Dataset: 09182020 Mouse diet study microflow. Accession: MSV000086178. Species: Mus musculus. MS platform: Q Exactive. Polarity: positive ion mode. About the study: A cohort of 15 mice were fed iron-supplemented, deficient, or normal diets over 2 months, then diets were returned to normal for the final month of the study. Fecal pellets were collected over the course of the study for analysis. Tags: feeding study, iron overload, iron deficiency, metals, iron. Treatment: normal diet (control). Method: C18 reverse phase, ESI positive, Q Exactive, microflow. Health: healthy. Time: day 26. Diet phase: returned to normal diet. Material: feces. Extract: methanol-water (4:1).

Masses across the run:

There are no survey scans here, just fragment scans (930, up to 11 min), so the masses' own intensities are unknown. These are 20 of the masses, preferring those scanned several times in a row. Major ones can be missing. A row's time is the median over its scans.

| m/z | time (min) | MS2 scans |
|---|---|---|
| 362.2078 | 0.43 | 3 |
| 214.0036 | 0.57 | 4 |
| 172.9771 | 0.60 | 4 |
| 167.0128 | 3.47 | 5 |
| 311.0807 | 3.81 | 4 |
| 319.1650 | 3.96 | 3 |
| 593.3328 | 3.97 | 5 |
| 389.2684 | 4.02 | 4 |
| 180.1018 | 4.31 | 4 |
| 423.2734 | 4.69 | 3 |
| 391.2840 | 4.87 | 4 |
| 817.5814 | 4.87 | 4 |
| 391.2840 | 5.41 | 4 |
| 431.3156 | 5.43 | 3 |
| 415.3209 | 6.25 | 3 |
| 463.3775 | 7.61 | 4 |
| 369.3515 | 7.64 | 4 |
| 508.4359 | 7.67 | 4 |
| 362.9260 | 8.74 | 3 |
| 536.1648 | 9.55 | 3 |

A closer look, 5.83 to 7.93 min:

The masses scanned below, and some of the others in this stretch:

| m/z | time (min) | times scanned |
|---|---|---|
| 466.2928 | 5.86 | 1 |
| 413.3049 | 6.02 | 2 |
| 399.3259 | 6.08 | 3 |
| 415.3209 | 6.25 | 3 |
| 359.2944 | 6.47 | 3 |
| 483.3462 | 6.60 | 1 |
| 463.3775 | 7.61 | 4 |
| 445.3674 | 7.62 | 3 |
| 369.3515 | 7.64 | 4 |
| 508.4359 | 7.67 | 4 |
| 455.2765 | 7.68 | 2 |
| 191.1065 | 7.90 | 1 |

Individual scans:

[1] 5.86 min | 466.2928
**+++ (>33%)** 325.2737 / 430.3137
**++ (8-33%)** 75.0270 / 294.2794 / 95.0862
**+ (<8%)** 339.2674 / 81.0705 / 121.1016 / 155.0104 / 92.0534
[M+H]+ of LPE 17:1, C22H44NO7P (rule-based lipid annotation). Double-bond position and branching are not determined.
Fragment ions: 81.0705: C6H9+; 95.0862: C7H11+; 155.0104: C3H8O5P+; 294.2794: C19H36NO+; 325.2737: C20H37O3+; 339.2674: C17H40O4P+

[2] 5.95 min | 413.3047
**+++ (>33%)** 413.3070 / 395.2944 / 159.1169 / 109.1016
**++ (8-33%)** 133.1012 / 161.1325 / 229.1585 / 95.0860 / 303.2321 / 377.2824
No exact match. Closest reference: Elemonic acid, CC(C)=CCCC(C(=O)O)C1CCC2(C)C3=C(CCC12C)C1(C)CCC(=O)C(C)(C)C1CC3 ([M+H]+ 455.3520), shifted by -42.0470 (-C3H6). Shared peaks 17, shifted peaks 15. Formula C27H40O3, [M+H]+. The link is tentative.
Fragment ions: 95.0860: C7H11+; 109.1016: C8H13+; 133.1012: C10H13+; 159.1169: C12H15+; 161.1325: C12H17+; 229.1585: C16H21O+; 395.2944: C27H39O2+; 413.3070: C27H41O3+ precursor

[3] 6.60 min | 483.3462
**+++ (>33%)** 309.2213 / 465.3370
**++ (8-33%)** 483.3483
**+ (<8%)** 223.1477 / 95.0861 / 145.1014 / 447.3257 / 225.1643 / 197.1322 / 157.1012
[M+H]+ of C31H46O4. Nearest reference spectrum Polyporenic acid C, C=C(CCC(C(=O)O)C1C(O)CC2(C)C3=CCC4C(C)(C)C(=O)CCC4(C)C3=CCC12C)C(C)C; the fit is partial, so an isomer is as likely. Class: Lipids and lipid-like molecules / Steroids and steroid derivatives.
Fragment ions: 95.0861: C7H11+; 145.1014: C11H13+; 157.1012: C12H13+; 197.1322: C15H17+; 223.1477: C17H19+; 225.1643: C17H21+; 309.2213: C22H29O+; 483.3483: C31H47O4+ precursor

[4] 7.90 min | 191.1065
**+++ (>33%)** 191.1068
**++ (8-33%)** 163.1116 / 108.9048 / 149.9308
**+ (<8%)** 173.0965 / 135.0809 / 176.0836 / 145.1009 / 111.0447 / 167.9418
The ion is C12H15O2+.
Fragment ions: 111.0447: C6H7O2+; 135.0809: C9H11O+; 145.1009: C11H13+; 163.1116: C11H15O+; 173.0965: C12H13O+; 176.0836: C11H12O2+•; 191.1068: C12H15O2+ precursor

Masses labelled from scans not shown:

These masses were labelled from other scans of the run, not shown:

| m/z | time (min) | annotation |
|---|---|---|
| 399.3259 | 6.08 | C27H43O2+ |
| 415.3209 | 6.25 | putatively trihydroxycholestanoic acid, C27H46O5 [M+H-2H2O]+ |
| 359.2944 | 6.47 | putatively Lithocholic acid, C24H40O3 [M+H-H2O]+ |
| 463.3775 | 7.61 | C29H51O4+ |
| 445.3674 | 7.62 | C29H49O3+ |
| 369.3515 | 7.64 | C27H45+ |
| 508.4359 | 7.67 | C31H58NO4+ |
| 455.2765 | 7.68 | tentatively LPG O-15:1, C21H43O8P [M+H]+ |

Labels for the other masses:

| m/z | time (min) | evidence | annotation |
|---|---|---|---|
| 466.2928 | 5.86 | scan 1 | LPE 17:1, C22H44NO7P [M+H]+ |
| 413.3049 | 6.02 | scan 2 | probably C27H40O3 [M+H]+ |
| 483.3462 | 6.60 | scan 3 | tentatively Polyporenic acid C or an isomer, C31H46O4 [M+H]+ |
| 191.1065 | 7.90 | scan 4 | C12H15O2+ |